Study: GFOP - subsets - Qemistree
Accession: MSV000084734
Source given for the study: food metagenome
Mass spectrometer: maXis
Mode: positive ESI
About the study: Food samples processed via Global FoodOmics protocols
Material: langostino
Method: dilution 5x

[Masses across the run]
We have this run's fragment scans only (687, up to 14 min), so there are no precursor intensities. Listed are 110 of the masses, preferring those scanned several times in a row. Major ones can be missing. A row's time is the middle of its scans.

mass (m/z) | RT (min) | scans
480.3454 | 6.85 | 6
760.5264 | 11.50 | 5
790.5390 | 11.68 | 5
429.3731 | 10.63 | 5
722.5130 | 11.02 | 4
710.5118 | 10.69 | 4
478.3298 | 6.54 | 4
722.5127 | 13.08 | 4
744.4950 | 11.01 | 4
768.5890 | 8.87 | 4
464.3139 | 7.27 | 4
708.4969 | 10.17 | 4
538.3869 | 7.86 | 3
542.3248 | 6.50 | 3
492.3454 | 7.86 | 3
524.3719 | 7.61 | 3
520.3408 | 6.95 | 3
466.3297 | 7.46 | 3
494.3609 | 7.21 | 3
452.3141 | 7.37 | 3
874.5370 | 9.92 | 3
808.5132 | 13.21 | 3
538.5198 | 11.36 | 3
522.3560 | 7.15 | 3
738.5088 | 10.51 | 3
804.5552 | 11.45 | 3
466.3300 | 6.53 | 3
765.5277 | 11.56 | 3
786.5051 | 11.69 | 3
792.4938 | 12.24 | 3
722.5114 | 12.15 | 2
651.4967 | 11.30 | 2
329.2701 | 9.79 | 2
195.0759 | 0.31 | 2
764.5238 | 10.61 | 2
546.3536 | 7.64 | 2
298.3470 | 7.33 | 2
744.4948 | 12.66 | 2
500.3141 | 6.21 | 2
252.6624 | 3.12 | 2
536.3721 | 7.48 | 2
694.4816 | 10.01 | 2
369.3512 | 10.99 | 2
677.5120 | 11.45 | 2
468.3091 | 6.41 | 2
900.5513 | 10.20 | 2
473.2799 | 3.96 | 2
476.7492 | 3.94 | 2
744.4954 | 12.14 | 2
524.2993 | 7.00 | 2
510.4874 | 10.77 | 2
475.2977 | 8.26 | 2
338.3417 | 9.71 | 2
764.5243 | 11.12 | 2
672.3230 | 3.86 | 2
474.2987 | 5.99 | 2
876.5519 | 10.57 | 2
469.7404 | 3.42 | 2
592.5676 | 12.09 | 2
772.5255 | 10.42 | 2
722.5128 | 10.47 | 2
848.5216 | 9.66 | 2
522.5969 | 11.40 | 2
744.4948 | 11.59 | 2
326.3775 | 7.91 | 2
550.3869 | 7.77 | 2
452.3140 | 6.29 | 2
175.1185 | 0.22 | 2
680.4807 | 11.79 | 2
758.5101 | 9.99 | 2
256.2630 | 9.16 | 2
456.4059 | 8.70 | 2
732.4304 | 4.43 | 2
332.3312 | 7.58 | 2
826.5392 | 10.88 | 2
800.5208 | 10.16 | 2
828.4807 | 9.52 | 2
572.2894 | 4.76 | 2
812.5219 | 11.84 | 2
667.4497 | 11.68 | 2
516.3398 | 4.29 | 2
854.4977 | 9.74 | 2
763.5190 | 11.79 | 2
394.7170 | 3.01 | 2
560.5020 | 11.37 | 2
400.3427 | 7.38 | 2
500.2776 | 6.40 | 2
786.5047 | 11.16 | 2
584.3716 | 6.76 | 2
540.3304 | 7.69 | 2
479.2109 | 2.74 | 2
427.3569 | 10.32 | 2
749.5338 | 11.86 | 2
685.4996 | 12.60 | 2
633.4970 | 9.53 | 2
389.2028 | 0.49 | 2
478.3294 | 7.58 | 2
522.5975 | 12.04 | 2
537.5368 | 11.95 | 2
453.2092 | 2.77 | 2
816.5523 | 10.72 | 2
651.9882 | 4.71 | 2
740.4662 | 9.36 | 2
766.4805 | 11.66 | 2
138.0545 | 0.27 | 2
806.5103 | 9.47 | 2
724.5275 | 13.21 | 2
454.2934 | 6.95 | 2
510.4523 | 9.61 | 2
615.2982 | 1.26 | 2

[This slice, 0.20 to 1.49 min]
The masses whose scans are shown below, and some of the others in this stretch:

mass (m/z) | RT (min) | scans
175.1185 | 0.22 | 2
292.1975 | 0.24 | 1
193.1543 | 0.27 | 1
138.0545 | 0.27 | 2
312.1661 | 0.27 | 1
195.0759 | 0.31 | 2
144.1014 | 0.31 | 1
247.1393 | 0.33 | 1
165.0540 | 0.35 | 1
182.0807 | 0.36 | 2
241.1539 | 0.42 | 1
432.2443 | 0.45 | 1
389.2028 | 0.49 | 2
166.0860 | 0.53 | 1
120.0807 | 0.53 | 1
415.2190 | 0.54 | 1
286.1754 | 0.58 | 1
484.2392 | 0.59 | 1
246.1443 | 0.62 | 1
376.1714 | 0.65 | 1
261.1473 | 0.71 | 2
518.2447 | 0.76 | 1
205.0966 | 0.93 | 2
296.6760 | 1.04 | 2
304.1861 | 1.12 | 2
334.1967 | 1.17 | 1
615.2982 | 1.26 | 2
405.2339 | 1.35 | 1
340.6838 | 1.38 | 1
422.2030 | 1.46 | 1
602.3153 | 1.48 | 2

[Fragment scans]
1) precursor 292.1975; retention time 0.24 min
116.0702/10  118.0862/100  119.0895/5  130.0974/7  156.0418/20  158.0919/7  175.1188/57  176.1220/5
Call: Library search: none. Tentative formulas, best first: C11H26N5O4+, score 0.25. Low-mass fragments fit 158.0919 C6H12N3O2+, 130.0974 C5H12N3O+, 118.0862 C5H12NO2+, 116.0702 C5H10NO2+.

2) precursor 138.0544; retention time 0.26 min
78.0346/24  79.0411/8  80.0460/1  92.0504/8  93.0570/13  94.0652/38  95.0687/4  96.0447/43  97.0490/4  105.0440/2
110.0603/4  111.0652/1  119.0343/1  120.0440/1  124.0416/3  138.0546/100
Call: Tentative: Homarine (C7H7NO2, [M+H]+), C[n+]1ccccc1C(=O)[O-], or a close isomer. The spectrum does not separate it from Trigonelline (C[n+]1cccc(C(=O)[O-])c1).
Annotated peaks:
  78.0346 C5H4N+ loss of C2H4O2
  93.0570 C6H7N+•
  94.0652 C6H8N+ loss of CO2
  96.0447 C5H6NO+ loss of C2H2O
  110.0603 C6H8NO+ loss of CO
  138.0546 C7H8NO2+ (precursor)

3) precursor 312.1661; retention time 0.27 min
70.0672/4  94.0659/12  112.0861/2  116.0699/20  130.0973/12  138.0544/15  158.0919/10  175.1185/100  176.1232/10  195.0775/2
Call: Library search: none. Tentative formulas, best first: C13H22N5O4+, score 0.21. Low-mass fragments fit 158.0919 C6H12N3O2+, 130.0973 C5H12N3O+, 116.0699 C5H10NO2+.

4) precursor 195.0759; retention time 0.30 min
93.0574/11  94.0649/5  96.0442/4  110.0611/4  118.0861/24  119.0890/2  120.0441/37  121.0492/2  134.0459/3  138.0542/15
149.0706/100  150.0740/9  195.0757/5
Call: C9H11N2O3+; most likely C9H10N2O3 as [M+H]+. No structure assigned.
Candidates for C9H10N2O3 [M+H]+, with the chance of each:
  2-[(6-methylpyridine-3-carbonyl)amino]acetic acid, Cc1ccc(C(=O)NCC(=O)O)cn1 (in silico) 0.07
  2-[(2-methylpyridine-3-carbonyl)amino]acetic acid, Cc1ncccc1C(=O)NCC(=O)O (in silico) 0.03
  something else 0.90
Annotated peaks:
  93.0574 C6H7N+•
  94.0649 C6H8N+ loss of C3H3NO3
  120.0441 C7H6NO+ loss of C2H5NO2
  138.0542 C7H8NO2+ loss of C2H3NO
  149.0706 C8H9N2O+ loss of CH2O2
  195.0757 C9H11N2O3+ (precursor)

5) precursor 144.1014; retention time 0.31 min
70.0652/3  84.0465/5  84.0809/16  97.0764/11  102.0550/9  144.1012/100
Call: Tentative composition C7H14NO2+.
Annotated peaks:
  70.0652 C4H8N+ loss of C3H6O2
  84.0809 C5H10N+ loss of C2H4O2
  102.0550 C4H8NO2+ loss of C3H6
  144.1012 C7H14NO2+ (precursor)

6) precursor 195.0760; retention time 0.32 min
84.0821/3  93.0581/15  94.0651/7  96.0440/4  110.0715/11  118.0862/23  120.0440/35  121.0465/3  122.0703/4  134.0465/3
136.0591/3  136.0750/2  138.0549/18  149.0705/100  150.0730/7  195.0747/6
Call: C9H11N2O3+; most likely C9H10N2O3 as [M+H]+. No structure assigned.
Candidates for C9H10N2O3 [M+H]+, with the chance of each:
  2-[(6-methylpyridine-3-carbonyl)amino]acetic acid, Cc1ccc(C(=O)NCC(=O)O)cn1 (in silico) 0.07
  2-[(2-methylpyridine-3-carbonyl)amino]acetic acid, Cc1ncccc1C(=O)NCC(=O)O (in silico) 0.03
  something else 0.90
Annotated peaks:
  93.0581 C6H7N+•
  94.0651 C6H8N+ loss of C3H3NO3
  120.0440 C7H6NO+ loss of C2H5NO2
  138.0549 C7H8NO2+ loss of C2H3NO
  149.0705 C8H9N2O+ loss of CH2O2
  195.0747 C9H11N2O3+ (precursor)

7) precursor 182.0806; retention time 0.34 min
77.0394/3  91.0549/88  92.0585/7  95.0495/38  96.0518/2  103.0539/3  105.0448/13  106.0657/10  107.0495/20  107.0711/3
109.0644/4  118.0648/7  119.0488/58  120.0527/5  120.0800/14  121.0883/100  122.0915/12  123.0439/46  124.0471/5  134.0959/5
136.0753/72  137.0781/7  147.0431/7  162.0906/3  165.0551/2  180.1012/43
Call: Likely Tyrosine, NC(Cc1ccc(O)cc1)C(=O)O (C9H11NO3, [M+H]+). Class: Carboxylic acids and derivatives.
Candidates for C9H11NO3 [M+H]+, with the chance of each:
  Tyrosine, NC(Cc1ccc(O)cc1)C(=O)O 0.82
  something else 0.18
Annotated peaks:
  91.0549 C7H7+ benzyl/tropylium
  95.0495 C6H7O+ from *c1ccc(O)cc1
  106.0657 C7H8N+ loss of C2H4O3
  107.0495 C7H7O+ hydroxybenzyl
  109.0644 C7H9O+ from *Cc1ccc(O)cc1
  118.0648 C8H8N+ loss of CH2O2 + H2O
  119.0488 C8H7O+ loss of CH5NO2
  120.0800 C8H10N+ phenylalanine immonium
  121.0883 C8H11N+•
  123.0439 C7H7O2+ loss of C2H5NO
  136.0753 C8H10NO+ tyrosine immonium
  147.0431 C9H7O2+ loss of H2O + NH3

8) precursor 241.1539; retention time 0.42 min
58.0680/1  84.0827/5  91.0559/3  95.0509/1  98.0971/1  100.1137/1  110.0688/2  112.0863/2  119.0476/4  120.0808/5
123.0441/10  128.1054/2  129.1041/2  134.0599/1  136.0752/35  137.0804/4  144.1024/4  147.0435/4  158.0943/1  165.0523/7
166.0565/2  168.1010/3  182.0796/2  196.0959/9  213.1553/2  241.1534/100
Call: Ion formula C12H21N2O3+; adduct and structure open. This scan alone may not settle the call.
Annotated peaks:
  120.0808 C8H10N+ loss of C4H11NO3
  123.0441 C7H7O2+ loss of C5H14N2O
  136.0752 C8H10NO+ loss of C4H11NO2
  144.1024 C7H14NO2+ loss of C5H7NO
  168.1010 C9H14NO2+ loss of C3H7NO
  196.0959 C10H14NO3+ loss of C2H7N
  241.1534 C12H21N2O3+ (precursor)

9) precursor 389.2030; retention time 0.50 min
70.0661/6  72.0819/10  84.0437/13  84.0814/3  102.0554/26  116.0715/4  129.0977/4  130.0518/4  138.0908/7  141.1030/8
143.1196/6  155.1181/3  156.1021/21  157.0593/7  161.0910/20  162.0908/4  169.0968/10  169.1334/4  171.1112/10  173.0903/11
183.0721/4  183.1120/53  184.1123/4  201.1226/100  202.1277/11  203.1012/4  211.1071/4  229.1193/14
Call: C16H29N4O7+; most likely C16H28N4O7 as [M+H]+. No structure assigned. Class: Polypeptides.
Candidates for C16H28N4O7 [M+H]+, with the chance of each:
  CC(NC(=O)C(C)NC(=O)C(NC(=O)C(N)CCC(=O)O)C(C)C)C(=O)O (in silico) 0.17
  something else 0.83
Annotated peaks:
  70.0661 C4H8N+
  84.0437 C4H6NO+
  102.0554 C4H8NO2+
  138.0908 C8H12NO+
  141.1030 C7H13N2O+
  156.1021 C8H14NO2+
  169.0968 C8H13N2O2+
  169.1334 C9H17N2O+
  183.1120 C9H15N2O2+
  201.1226 C9H17N2O3+ loss of C7H12N2O4
  211.1071 C10H15N2O3+ loss of C6H14N2O4
  229.1193 C10H17N2O4+ loss of C6H12N2O3

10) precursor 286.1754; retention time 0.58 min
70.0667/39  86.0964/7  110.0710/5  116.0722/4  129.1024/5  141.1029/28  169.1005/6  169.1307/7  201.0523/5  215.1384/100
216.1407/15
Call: Tentatively Ala-Pro-Val, CC(N)C(=O)N1CCCC1C(=O)NC(C(=O)O)C(C)C or a related isomer (C13H23N3O4, [M+H]+).
Annotated peaks:
  86.0964 C5H12N+
  110.0710 C5H8N3+ loss of C8H16O4
  129.1024 C6H13N2O+ loss of C7H11NO3
  141.1029 C7H13N2O+ loss of C6H11NO3
  215.1384 C10H19N2O3+ loss of C3H5NO

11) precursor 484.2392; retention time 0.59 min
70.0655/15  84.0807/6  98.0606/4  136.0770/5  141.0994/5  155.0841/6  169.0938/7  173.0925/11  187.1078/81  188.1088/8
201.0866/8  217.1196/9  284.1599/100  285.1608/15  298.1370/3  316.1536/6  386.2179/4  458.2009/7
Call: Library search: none. No confident formula. Low-mass fragments fit 84.0807 C5H10N+, 70.0655 C4H8N+. Possible markers: 70.0655 (proline immonium).

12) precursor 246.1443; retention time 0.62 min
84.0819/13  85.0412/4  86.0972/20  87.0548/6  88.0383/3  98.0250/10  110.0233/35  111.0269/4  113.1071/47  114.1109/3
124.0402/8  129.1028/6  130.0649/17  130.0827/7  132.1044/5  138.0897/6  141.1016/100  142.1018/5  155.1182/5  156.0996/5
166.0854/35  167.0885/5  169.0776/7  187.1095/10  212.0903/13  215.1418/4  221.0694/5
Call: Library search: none. Tentative formulas, best first: C10H20N3O4+, score 0.08. Low-mass fragments fit 155.1182 C8H15N2O+, 129.1028 C6H13N2O+, 113.1071 C6H13N2+, 110.0233 C5H4NO2+, 87.0548 C3H7N2O+.

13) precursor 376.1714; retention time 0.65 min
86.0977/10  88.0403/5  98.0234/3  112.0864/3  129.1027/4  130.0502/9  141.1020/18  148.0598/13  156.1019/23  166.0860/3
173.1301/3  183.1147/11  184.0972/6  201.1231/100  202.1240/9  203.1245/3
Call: C15H26N3O8+; most likely C15H25N3O8 as [M+H]+. No structure assigned.
Candidates for C15H25N3O8 [M+H]+, with the chance of each:
  Asp-Ile-Glu, CCC(C)C(NC(=O)C(N)CC(=O)O)C(=O)NC(CCC(=O)O)C(=O)O 0.15
  Asp-Leu-Glu, CC(C)CC(NC(=O)C(N)CC(=O)O)C(=O)NC(CCC(=O)O)C(=O)O 0.04
  something else 0.81
Annotated peaks:
  130.0502 C5H8NO3+
  141.1020 C7H13N2O+
  148.0598 C5H10NO4+
  156.1019 C8H14NO2+
  184.0972 C9H14NO3+ loss of C6H12N2O5
  201.1231 C9H17N2O3+ loss of C6H9NO5

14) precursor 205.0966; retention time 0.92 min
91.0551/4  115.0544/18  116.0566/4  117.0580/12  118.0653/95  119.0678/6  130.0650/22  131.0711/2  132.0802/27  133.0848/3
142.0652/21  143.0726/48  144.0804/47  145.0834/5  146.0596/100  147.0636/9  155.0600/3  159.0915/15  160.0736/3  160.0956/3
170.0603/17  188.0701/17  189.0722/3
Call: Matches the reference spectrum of Tryptophan. Formula C11H12N2O2, ion [M+H]+, structure NC(Cc1c[nH]c2ccccc12)C(=O)O. Belongs to Organoheterocyclic compounds / Indoles and derivatives.
Annotated peaks:
  91.0551 C7H7+ loss of C4H6N2O2
  115.0544 C9H7+ loss of C2H6N2O2
  117.0580 C8H7N+•
  118.0653 C8H8N+ from *c1c[nH]c2ccccc12
  130.0650 C9H8N+ indolylmethyl (quinolinium)
  132.0802 C9H10N+ from *Cc1c[nH]c2ccccc12
  142.0652 C10H8N+ loss of CH5NO2
  143.0726 C10H9N+•
  144.0804 C10H10N+ loss of CH3NO2
  146.0596 C9H8NO+ loss of C2H5NO
  159.0915 C10H11N2+ tryptophan immonium
  170.0603 C11H8NO+ loss of H2O + NH3
  188.0701 C11H10NO2+ loss of NH3

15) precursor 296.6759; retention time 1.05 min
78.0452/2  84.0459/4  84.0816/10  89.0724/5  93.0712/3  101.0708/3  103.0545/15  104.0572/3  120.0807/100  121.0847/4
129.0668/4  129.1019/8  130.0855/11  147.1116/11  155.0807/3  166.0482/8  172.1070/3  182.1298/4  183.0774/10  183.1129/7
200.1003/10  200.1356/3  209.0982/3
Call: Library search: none. No confident formula.

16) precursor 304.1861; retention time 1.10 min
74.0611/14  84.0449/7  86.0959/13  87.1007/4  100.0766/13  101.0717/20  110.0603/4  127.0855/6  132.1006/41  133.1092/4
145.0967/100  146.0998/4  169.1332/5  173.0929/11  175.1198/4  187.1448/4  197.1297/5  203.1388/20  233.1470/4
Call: C13H26N3O5+; most likely C13H25N3O5 as [M+H]+. No structure assigned. Class: Polypeptides.
Candidates for C13H25N3O5 [M+H]+, with the chance of each:
  Ala-Thr-Leu, CC(C)CC(NC(=O)C(NC(=O)C(C)N)C(C)O)C(=O)O 0.10
  Thr-Ala-Leu, CC(C)CC(NC(=O)C(C)NC(=O)C(N)C(C)O)C(=O)O 0.06
  Ala-Thr-Ile, CCC(C)C(NC(=O)C(NC(=O)C(C)N)C(C)O)C(=O)O 0.04
  something else 0.80
Annotated peaks:
  84.0449 C4H6NO+
  86.0959 C5H12N+
  100.0766 C5H10NO+
  101.0717 C4H9N2O+
  110.0603 C6H8NO+ loss of C7H18N2O4
  145.0967 C6H13N2O2+ loss of C7H13NO3
  169.1332 C9H17N2O+ loss of C4H9NO4
  173.0929 C7H13N2O3+ loss of C6H13NO2
  203.1388 C9H19N2O3+ loss of C4H7NO2

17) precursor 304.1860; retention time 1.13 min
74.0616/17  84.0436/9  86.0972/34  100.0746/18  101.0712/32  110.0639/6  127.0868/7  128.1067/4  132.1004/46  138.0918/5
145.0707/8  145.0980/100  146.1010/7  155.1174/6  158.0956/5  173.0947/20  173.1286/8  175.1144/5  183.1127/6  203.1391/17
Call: C13H26N3O5+; most likely C13H25N3O5 as [M+H]+. No structure assigned.
Candidates for C13H25N3O5 [M+H]+, with the chance of each:
  Thr-Ala-Leu, CC(C)CC(NC(=O)C(C)NC(=O)C(N)C(C)O)C(=O)O 0.10
  Thr-Ala-Ile, CCC(C)C(NC(=O)C(C)NC(=O)C(N)C(C)O)C(=O)O 0.10
  something else 0.80
Annotated peaks:
  84.0436 C4H6NO+
  86.0972 C5H12N+
  101.0712 C4H9N2O+
  127.0868 C6H11N2O+ loss of C7H15NO4
  128.1067 C7H14NO+ loss of C6H12N2O4
  138.0918 C8H12NO+ loss of C5H14N2O4
  145.0980 C6H13N2O2+ loss of C7H13NO3
  155.1174 C8H15N2O+ loss of C5H11NO4
  158.0956 C11H12N+
  173.0947 C10H11N3+•
  173.1286 C8H17N2O2+ loss of C5H9NO3
  183.1127 C9H15N2O2+ loss of C4H11NO3
  203.1391 C9H19N2O3+ loss of C4H7NO2

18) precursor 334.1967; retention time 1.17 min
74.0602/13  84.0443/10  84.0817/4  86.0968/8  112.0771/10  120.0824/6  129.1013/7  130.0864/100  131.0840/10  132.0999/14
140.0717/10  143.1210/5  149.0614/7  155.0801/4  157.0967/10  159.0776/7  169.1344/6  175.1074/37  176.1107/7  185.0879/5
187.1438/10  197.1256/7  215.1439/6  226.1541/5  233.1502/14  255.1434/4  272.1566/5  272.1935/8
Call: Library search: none. No confident formula. Low-mass fragments fit 130.0864 C6H12NO2+, 86.0968 C5H12N+, 84.0443 C4H6NO+, 74.0602 C3H8NO+.

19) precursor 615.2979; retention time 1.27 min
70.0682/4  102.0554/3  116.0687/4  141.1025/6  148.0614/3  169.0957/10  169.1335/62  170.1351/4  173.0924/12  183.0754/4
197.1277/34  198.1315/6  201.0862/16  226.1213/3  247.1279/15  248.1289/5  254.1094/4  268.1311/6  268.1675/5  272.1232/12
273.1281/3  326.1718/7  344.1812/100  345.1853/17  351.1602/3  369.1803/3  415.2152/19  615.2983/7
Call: C26H43N6O11+; most likely C26H42N6O11 as [M+H]+. No structure assigned. Class: Polypeptides.
Annotated peaks:
  141.1025 C7H13N2O+
  169.1335 C9H17N2O+
  173.0924 C7H13N2O3+
  197.1277 C10H17N2O2+
  201.0862 C8H13N2O4+
  247.1279 C10H19N2O5+
  272.1232 C11H18N3O5+
  326.1718 C15H24N3O5+
  344.1812 C15H26N3O6+
  615.2983 C26H43N6O11+ (precursor)

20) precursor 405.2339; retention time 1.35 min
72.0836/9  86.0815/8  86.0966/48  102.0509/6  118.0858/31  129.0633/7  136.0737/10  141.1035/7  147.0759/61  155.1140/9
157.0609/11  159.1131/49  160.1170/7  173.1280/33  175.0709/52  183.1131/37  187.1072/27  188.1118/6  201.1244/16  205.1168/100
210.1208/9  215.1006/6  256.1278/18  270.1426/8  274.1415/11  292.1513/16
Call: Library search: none. No confident formula. Low-mass fragments fit 159.1131 C7H15N2O2+, 157.0609 C6H9N2O3+, 147.0759 C5H11N2O3+, 118.0858 C5H12NO2+, 86.0966 C5H12N+. Possible markers: 86.0966 (leucine or isoleucine immonium).

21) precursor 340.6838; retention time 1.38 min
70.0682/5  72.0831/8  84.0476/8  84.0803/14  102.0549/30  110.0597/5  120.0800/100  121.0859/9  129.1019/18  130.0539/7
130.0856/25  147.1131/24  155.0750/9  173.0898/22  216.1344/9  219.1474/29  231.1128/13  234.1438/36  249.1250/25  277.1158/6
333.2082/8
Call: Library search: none. No confident formula. Low-mass fragments fit 120.0800 C8H10N+, 102.0549 C4H8NO2+, 84.0803 C5H10N+. Possible markers: 120.0800 (phenylalanine immonium).

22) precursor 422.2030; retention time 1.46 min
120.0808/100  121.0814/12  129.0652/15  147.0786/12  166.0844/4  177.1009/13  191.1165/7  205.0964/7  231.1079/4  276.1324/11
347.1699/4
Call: C19H28N5O6+; most likely C19H27N5O6 as [M+H]+. No structure assigned. Class: Polypeptides.
Annotated peaks:
  120.0808 C8H10N+
  129.0652 C5H9N2O2+
  147.0786 C8H9N3+•
  177.1009 C8H11N5+•
  205.0964 C11H13N2O2+
  347.1699 C17H23N4O4+ loss of C2H5NO2

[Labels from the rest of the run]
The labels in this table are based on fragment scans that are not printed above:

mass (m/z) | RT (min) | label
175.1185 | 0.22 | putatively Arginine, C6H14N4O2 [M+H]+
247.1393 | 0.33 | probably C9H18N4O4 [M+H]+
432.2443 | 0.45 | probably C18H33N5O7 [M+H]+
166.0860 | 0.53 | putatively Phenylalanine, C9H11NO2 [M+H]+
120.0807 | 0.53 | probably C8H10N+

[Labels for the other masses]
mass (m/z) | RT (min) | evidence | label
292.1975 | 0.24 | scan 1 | unassigned
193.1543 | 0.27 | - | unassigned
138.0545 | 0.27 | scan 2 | tentatively Homarine or an isomer, C7H7NO2 [M+H]+
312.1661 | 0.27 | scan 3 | unassigned
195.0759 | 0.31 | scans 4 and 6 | probably C9H10N2O3 [M+H]+
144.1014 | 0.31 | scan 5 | tentatively C7H14NO2+
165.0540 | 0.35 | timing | probably [M+H-NH3]+ of the molecule that gives 182.0807 (likely Tyrosine)
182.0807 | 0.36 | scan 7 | likely Tyrosine, C9H11NO3 [M+H]+
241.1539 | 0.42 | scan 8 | probably C12H21N2O3+
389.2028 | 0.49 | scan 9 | probably C16H28N4O7 [M+H]+
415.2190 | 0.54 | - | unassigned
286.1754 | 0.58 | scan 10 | tentatively Ala-Pro-Val or an isomer, C13H23N3O4 [M+H]+
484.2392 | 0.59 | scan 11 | unassigned
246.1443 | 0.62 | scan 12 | unassigned
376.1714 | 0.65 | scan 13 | probably C15H25N3O8 [M+H]+
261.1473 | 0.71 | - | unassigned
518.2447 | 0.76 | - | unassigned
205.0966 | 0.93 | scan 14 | putatively Tryptophan, C11H12N2O2 [M+H]+
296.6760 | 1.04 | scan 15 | unassigned
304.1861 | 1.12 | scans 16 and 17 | probably C13H25N3O5 [M+H]+
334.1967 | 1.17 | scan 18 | unassigned
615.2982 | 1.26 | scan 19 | probably C26H42N6O11 [M+H]+
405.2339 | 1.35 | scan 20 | unassigned
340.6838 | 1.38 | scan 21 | unassigned
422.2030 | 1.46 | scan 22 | probably C19H27N5O6 [M+H]+
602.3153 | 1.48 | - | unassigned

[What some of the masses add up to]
- At 0.36 min, 2 masses probably come from one molecule, likely Tyrosine (C9H11NO3): 182.0807 [M+H]+ and 165.0540 [M+H-NH3]+.